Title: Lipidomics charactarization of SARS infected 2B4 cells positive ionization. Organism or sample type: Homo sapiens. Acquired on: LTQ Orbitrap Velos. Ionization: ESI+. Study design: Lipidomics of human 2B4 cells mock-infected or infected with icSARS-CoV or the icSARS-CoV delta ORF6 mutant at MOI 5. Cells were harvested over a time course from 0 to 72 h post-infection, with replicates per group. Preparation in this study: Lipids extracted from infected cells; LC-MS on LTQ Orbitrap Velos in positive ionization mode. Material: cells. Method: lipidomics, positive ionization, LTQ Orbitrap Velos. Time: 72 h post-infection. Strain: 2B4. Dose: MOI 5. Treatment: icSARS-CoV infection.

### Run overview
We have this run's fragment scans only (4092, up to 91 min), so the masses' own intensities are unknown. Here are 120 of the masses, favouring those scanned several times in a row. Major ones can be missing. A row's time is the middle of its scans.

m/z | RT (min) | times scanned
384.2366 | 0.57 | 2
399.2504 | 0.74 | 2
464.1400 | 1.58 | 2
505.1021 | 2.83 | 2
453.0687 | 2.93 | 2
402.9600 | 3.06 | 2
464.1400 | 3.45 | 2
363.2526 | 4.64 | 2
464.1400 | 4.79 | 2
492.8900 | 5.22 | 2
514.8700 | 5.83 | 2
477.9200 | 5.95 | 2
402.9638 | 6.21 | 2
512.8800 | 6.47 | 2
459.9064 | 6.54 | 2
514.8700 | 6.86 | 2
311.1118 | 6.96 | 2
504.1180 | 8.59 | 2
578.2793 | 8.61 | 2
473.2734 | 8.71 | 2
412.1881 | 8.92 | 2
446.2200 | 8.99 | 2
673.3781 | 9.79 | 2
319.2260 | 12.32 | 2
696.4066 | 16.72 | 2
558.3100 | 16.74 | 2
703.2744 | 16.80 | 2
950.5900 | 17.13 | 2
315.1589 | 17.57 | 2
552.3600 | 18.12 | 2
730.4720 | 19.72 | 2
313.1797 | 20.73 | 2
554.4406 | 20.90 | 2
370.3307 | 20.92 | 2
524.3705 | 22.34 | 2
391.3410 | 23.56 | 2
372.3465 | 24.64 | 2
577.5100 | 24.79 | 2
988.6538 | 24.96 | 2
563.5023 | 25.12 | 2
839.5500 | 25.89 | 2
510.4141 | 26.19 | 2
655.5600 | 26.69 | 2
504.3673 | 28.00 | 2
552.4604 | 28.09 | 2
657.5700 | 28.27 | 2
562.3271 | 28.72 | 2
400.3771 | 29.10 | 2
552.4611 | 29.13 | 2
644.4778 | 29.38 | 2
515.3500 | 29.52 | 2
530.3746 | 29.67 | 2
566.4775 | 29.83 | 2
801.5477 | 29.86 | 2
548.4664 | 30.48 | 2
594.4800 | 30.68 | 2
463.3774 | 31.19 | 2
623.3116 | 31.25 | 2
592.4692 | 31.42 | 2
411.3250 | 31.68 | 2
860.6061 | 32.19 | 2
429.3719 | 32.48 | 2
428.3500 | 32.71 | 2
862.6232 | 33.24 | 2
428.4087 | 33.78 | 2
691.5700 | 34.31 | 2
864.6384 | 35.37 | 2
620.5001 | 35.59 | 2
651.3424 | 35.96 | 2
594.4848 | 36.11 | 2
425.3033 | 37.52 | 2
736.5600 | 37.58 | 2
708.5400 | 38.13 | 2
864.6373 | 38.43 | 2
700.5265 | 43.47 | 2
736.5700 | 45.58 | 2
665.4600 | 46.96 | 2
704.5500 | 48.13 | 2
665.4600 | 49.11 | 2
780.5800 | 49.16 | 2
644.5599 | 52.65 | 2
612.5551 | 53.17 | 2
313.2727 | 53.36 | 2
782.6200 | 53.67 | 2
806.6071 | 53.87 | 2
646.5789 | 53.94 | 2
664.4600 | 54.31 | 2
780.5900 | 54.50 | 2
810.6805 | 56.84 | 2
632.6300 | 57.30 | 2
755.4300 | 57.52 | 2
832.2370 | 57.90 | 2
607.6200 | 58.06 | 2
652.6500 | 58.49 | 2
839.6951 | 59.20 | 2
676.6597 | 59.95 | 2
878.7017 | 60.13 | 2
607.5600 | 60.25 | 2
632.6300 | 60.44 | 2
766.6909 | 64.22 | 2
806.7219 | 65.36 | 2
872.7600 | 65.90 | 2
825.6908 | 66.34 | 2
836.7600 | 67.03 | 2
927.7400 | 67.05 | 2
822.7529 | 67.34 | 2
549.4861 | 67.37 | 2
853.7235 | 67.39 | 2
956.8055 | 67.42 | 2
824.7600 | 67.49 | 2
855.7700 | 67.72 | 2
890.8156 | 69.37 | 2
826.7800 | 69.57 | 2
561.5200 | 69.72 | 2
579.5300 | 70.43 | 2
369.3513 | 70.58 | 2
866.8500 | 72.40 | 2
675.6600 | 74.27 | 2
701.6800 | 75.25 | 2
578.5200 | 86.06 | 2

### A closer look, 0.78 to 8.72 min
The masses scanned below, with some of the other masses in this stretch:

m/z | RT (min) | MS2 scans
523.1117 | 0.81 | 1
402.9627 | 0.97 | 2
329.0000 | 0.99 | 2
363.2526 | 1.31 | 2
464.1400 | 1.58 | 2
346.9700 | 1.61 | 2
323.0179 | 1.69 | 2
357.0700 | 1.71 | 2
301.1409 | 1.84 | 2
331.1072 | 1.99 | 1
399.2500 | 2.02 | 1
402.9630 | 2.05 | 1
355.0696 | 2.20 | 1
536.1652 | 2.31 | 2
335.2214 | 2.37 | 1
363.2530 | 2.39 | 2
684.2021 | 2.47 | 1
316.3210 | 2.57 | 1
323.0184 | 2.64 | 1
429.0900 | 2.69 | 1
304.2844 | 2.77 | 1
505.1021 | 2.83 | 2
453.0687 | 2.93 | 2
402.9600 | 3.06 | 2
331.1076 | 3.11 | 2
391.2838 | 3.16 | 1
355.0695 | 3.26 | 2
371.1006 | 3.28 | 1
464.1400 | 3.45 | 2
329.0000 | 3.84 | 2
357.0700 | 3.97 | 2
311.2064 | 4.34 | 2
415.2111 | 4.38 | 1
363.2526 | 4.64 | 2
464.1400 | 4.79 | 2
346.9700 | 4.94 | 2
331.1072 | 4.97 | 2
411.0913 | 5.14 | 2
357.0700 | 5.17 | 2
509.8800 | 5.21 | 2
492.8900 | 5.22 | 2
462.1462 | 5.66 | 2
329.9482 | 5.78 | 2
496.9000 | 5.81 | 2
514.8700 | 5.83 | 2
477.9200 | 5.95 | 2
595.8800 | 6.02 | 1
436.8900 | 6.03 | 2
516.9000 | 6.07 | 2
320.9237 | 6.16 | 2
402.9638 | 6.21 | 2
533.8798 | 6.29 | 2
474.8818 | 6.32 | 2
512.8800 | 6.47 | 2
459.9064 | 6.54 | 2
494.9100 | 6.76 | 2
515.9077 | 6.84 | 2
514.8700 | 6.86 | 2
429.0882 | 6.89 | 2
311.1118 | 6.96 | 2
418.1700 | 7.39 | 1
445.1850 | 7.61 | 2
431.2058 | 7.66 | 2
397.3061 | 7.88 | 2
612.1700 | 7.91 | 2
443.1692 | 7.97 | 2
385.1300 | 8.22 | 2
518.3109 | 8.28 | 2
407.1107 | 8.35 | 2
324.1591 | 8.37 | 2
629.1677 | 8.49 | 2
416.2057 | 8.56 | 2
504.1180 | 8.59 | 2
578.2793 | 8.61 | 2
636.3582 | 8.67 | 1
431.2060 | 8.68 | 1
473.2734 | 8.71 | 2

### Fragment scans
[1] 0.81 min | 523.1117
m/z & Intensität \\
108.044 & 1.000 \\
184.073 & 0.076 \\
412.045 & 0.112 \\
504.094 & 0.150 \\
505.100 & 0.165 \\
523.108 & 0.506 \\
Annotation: Losses from the precursor: H2O to 505.100. Small ions: 108.044 C6H6NO+. Formula candidates: C29H19N2O8+, score 0.29. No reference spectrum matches.

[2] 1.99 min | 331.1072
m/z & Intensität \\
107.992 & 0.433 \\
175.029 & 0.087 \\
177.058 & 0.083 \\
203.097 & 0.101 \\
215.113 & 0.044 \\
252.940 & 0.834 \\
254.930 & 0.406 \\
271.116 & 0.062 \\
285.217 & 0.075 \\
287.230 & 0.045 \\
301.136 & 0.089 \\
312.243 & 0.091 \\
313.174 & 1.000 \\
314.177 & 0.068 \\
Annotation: Best ion formula, uncertain: C20H15N2O3+. This scan alone may not settle the call. Much of the strong signal is not assigned to this ion.

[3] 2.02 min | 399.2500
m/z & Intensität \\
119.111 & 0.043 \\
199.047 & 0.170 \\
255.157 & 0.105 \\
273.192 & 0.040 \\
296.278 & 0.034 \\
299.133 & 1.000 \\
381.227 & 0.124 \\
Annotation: Ion formula C18H40O7P+; adduct and structure open. This scan alone may not settle the call. Much of the strong signal is not assigned to this ion.

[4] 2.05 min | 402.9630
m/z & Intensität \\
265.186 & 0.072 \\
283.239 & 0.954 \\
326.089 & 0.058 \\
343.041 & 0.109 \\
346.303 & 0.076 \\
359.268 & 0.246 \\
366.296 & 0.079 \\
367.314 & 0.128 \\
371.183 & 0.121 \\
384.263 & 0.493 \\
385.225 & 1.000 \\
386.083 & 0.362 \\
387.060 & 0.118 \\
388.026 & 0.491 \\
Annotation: Reads as inorganic or metal-containing ion. This scan alone may not settle the call.

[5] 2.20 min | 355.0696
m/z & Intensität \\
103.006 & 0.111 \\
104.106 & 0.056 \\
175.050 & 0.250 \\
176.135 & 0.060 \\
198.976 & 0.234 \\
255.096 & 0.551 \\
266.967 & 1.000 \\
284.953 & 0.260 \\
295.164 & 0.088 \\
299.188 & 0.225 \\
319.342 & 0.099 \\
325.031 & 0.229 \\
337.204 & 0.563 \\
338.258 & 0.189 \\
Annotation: Reads as siloxane background ion. This scan alone may not settle the call.

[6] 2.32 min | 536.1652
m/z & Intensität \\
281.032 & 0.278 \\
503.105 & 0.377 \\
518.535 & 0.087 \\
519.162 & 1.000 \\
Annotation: Reads as siloxane background ion. This scan alone may not settle the call.

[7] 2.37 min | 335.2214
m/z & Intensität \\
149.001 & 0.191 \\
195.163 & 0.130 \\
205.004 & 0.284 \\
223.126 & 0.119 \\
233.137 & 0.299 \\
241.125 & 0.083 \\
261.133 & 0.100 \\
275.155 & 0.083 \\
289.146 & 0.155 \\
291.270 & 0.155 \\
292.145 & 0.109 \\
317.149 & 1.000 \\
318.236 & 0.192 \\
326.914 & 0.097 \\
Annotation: Best ion formula, uncertain: C20H31O4+. This scan alone may not settle the call. Much of the strong signal is not assigned to this ion.

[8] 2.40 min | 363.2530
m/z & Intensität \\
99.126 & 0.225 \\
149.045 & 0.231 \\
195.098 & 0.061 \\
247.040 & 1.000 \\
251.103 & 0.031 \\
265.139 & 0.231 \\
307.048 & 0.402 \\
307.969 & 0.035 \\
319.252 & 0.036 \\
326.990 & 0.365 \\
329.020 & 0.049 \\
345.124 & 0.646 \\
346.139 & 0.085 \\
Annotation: Best ion formula, uncertain: C22H35O4+. This scan alone may not settle the call. Much of the strong signal is not assigned to this ion.

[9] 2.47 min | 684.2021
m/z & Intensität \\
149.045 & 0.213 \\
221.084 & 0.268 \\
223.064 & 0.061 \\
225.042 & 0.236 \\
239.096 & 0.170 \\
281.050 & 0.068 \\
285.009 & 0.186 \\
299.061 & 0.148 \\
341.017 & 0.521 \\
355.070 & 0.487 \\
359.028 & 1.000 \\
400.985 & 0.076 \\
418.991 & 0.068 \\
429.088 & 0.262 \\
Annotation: Reads as siloxane background ion.

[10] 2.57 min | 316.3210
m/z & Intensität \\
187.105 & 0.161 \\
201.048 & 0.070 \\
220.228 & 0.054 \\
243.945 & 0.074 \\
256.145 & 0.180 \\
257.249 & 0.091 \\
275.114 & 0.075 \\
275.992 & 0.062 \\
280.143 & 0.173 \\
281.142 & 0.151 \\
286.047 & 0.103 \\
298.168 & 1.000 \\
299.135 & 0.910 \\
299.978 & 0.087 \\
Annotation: Best ion formula, uncertain: C19H42NO2+. Much of the strong signal is not assigned to this ion.

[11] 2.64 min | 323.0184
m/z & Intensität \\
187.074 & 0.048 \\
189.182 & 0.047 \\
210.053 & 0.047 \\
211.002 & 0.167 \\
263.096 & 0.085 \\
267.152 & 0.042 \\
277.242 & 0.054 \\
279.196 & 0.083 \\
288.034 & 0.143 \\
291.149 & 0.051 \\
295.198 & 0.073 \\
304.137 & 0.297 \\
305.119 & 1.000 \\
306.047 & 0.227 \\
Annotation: Best ion formula, uncertain: C9H13N2O7P2+. This scan alone may not settle the call. Much of the strong signal is not assigned to this ion.

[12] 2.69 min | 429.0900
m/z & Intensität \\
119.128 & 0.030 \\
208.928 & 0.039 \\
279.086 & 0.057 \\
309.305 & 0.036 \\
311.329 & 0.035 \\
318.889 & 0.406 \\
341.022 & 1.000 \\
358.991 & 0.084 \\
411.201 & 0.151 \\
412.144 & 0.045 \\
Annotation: Reads as siloxane background ion. This scan alone may not settle the call.

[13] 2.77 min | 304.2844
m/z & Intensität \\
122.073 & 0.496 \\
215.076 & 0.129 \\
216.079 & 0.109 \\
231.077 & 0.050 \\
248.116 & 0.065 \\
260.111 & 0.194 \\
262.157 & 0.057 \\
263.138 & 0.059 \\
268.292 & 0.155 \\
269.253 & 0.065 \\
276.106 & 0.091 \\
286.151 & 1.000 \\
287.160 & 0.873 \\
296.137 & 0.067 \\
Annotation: Ion formula C17H38NO3+; adduct and structure open. This scan alone may not settle the call. Much of the strong signal is not assigned to this ion.

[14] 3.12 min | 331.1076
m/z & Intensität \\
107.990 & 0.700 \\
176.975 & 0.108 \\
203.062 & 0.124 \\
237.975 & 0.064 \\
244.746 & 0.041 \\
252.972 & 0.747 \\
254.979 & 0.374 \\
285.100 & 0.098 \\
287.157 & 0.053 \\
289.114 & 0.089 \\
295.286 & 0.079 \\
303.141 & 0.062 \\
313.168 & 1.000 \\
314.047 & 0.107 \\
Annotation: Best ion formula, uncertain: C20H15N2O3+. This scan alone may not settle the call. Much of the strong signal is not assigned to this ion.

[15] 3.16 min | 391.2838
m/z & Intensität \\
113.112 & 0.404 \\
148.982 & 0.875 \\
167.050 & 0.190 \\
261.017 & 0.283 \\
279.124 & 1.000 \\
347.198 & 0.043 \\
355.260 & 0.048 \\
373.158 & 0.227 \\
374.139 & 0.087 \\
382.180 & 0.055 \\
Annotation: Best ion formula, uncertain: C24H39O4+. This scan alone may not settle the call. Much of the strong signal is not assigned to this ion.

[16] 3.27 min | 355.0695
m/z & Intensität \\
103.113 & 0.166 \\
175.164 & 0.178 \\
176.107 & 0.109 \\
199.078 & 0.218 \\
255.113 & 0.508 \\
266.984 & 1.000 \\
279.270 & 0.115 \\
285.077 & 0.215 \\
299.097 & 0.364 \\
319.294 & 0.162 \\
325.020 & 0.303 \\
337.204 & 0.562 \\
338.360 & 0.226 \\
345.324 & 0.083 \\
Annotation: Reads as siloxane background ion. This scan alone may not settle the call.

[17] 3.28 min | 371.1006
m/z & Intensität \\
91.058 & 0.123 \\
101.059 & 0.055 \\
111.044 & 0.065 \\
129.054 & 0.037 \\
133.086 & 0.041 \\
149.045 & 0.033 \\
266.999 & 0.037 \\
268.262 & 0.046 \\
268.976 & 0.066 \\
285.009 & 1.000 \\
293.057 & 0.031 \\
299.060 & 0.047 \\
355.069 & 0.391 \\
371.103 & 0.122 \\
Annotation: Small ions: 111.044 C6H7O2+, 101.059 C5H9O2+. Formula: undetermined. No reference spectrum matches.

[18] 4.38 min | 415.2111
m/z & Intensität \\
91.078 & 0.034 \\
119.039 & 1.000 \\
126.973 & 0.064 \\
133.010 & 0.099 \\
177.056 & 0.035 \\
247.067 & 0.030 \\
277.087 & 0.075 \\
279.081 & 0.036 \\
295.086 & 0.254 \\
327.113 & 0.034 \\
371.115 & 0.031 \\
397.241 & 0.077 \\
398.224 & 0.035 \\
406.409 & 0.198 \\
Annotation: Formula candidates: C20H32N4NaO2S+, score 0.81. If right, neutral C20H32N4O2S, [M+Na]+. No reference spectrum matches.

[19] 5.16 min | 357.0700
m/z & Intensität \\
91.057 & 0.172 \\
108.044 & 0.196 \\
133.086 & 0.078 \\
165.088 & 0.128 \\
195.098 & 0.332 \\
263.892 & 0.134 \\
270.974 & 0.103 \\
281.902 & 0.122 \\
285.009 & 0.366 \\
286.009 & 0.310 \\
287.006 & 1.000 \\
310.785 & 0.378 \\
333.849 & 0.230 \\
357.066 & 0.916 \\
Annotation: Small ions: 133.086 C6H13O3+, 108.044 C6H6NO+. Formula: undetermined. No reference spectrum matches.

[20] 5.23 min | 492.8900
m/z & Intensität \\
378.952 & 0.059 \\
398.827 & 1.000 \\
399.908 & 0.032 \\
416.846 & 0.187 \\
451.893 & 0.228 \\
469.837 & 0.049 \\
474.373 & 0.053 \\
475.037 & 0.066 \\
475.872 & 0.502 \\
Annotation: Reads as inorganic or metal-containing ion.

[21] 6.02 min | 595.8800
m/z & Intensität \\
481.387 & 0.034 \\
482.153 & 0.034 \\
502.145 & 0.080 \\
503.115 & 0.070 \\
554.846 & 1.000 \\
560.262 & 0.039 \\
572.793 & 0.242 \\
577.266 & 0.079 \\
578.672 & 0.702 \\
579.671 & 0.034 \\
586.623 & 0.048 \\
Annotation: Reads as inorganic or metal-containing ion. This scan alone may not settle the call.

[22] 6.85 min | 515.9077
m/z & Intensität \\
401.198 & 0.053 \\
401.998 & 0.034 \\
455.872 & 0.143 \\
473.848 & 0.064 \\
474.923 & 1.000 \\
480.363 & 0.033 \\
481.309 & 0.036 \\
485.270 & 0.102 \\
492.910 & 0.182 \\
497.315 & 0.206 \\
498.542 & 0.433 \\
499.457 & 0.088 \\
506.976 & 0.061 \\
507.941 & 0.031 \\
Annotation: Reads as inorganic or metal-containing ion. This scan alone may not settle the call.

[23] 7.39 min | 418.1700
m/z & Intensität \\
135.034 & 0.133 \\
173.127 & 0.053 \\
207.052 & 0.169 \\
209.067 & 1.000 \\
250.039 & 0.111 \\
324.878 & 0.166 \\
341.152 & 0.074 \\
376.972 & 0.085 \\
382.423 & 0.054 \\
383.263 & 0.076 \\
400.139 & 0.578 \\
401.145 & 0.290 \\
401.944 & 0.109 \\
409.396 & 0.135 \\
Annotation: Losses from the precursor: NH3 to 401.145. Formula: undetermined. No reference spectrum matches.

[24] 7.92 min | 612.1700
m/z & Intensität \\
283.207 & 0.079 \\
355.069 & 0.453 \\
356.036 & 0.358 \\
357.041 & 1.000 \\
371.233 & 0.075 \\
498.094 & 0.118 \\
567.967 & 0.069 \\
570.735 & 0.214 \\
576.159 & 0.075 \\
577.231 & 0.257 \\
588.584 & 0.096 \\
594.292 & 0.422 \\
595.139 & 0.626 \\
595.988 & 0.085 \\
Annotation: Best ion formula, uncertain: C30H30NO13+.

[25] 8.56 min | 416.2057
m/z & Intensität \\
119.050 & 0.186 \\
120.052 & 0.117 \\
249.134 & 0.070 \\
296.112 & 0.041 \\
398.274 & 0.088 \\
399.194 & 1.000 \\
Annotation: Best ion formula, uncertain: C23H30NO6+. This scan alone may not settle the call. Much of the strong signal is not assigned to this ion.

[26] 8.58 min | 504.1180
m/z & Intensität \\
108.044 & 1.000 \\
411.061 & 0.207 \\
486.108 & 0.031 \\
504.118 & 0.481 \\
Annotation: Formula candidates: C16H26NO17+, score 0.88; C29H18N3O6+, score 0.09. Under C16H26NO17+: assigned product ions: 411.061 C10H19O17+, 108.044 C6H6NO+. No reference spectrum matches.

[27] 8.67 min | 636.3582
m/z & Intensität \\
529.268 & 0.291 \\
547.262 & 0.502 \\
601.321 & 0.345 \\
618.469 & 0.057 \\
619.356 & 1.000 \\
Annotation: Ion formula C30H54NO13+; adduct and structure open. This scan alone may not settle the call.
Annotated peaks: 547.262 C25H41NO12+•; 601.321 C30H49O12+ loss of H2O + NH3; 619.356 C30H53NO12+•

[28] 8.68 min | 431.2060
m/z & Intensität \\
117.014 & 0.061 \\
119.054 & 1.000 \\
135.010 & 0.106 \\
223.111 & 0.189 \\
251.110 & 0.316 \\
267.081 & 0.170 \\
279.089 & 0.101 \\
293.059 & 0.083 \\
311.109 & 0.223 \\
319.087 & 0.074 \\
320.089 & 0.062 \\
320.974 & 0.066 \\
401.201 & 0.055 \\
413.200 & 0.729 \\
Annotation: Ion formula C24H31O7+; adduct and structure open. This scan alone may not settle the call.

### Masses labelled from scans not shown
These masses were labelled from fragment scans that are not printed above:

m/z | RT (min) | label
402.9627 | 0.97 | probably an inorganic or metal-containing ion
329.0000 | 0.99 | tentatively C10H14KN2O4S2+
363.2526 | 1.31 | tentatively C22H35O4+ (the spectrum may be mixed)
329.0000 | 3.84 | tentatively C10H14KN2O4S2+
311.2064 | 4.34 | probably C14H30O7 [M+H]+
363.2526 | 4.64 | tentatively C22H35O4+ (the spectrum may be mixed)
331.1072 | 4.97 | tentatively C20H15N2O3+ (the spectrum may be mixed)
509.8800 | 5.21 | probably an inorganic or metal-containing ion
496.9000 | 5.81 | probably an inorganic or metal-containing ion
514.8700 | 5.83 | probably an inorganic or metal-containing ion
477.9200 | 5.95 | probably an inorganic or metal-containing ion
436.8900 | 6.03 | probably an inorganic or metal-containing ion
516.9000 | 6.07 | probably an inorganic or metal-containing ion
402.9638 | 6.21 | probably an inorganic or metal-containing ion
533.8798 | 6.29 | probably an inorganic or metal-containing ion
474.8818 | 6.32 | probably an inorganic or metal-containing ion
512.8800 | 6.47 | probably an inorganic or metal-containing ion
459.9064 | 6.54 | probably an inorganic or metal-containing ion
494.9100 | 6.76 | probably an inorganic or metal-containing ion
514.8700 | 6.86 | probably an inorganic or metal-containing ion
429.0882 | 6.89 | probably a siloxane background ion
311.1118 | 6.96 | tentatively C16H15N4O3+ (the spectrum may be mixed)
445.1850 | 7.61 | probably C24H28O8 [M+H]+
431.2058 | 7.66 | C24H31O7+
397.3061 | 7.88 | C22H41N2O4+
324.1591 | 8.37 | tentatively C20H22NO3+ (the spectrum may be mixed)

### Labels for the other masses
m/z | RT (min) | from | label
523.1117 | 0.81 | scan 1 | unassigned
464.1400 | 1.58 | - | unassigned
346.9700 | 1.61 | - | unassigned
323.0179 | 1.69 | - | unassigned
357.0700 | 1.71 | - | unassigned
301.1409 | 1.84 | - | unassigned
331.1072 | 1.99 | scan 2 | tentatively C20H15N2O3+ (the spectrum may be mixed)
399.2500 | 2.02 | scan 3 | probably C18H40O7P+ (the spectrum may be mixed)
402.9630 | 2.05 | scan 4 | probably an inorganic or metal-containing ion
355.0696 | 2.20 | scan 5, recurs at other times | probably a siloxane background ion (perhaps background, or a peak's tail)
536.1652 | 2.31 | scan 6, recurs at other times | probably a siloxane background ion (perhaps background, or a peak's tail)
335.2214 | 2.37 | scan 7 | tentatively C20H31O4+ (the spectrum may be mixed)
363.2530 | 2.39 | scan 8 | tentatively C22H35O4+ (the spectrum may be mixed)
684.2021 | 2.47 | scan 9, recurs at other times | probably a siloxane background ion (perhaps background, or a peak's tail)
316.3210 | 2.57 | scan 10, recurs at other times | tentatively C19H42NO2+ (the spectrum may be mixed) (perhaps background, or a peak's tail)
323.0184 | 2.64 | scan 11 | tentatively C9H13N2O7P2+ (the spectrum may be mixed)
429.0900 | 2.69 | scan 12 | probably a siloxane background ion
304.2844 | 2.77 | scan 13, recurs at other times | probably C17H38NO3+ (the spectrum may be mixed) (perhaps background, or a peak's tail)
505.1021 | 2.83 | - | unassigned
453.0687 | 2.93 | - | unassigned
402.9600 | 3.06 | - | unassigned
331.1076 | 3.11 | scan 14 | tentatively C20H15N2O3+ (the spectrum may be mixed)
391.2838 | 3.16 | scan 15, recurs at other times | tentatively C24H39O4+ (the spectrum may be mixed) (perhaps background, or a peak's tail)
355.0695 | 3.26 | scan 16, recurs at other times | probably a siloxane background ion (perhaps background, or a peak's tail)
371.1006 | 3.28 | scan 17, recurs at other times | unassigned (perhaps background, or a peak's tail)
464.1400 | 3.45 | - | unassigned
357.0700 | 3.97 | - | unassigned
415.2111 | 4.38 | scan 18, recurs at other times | unassigned (perhaps background, or a peak's tail)
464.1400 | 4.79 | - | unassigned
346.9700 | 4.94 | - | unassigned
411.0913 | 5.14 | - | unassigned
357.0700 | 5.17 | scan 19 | unassigned
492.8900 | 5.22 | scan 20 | probably an inorganic or metal-containing ion
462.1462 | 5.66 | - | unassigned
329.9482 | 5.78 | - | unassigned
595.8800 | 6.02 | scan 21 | probably an inorganic or metal-containing ion
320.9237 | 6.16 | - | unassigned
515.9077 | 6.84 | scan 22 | probably an inorganic or metal-containing ion
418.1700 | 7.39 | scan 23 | unassigned
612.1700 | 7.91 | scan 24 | tentatively C30H30NO13+
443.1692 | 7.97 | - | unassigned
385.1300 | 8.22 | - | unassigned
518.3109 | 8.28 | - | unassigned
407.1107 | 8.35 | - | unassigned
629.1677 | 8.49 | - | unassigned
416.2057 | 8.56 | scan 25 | tentatively C23H30NO6+ (the spectrum may be mixed)
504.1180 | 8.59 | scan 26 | unassigned
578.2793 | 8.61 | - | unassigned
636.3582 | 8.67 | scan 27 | probably C30H54NO13+
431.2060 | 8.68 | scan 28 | probably C24H31O7+
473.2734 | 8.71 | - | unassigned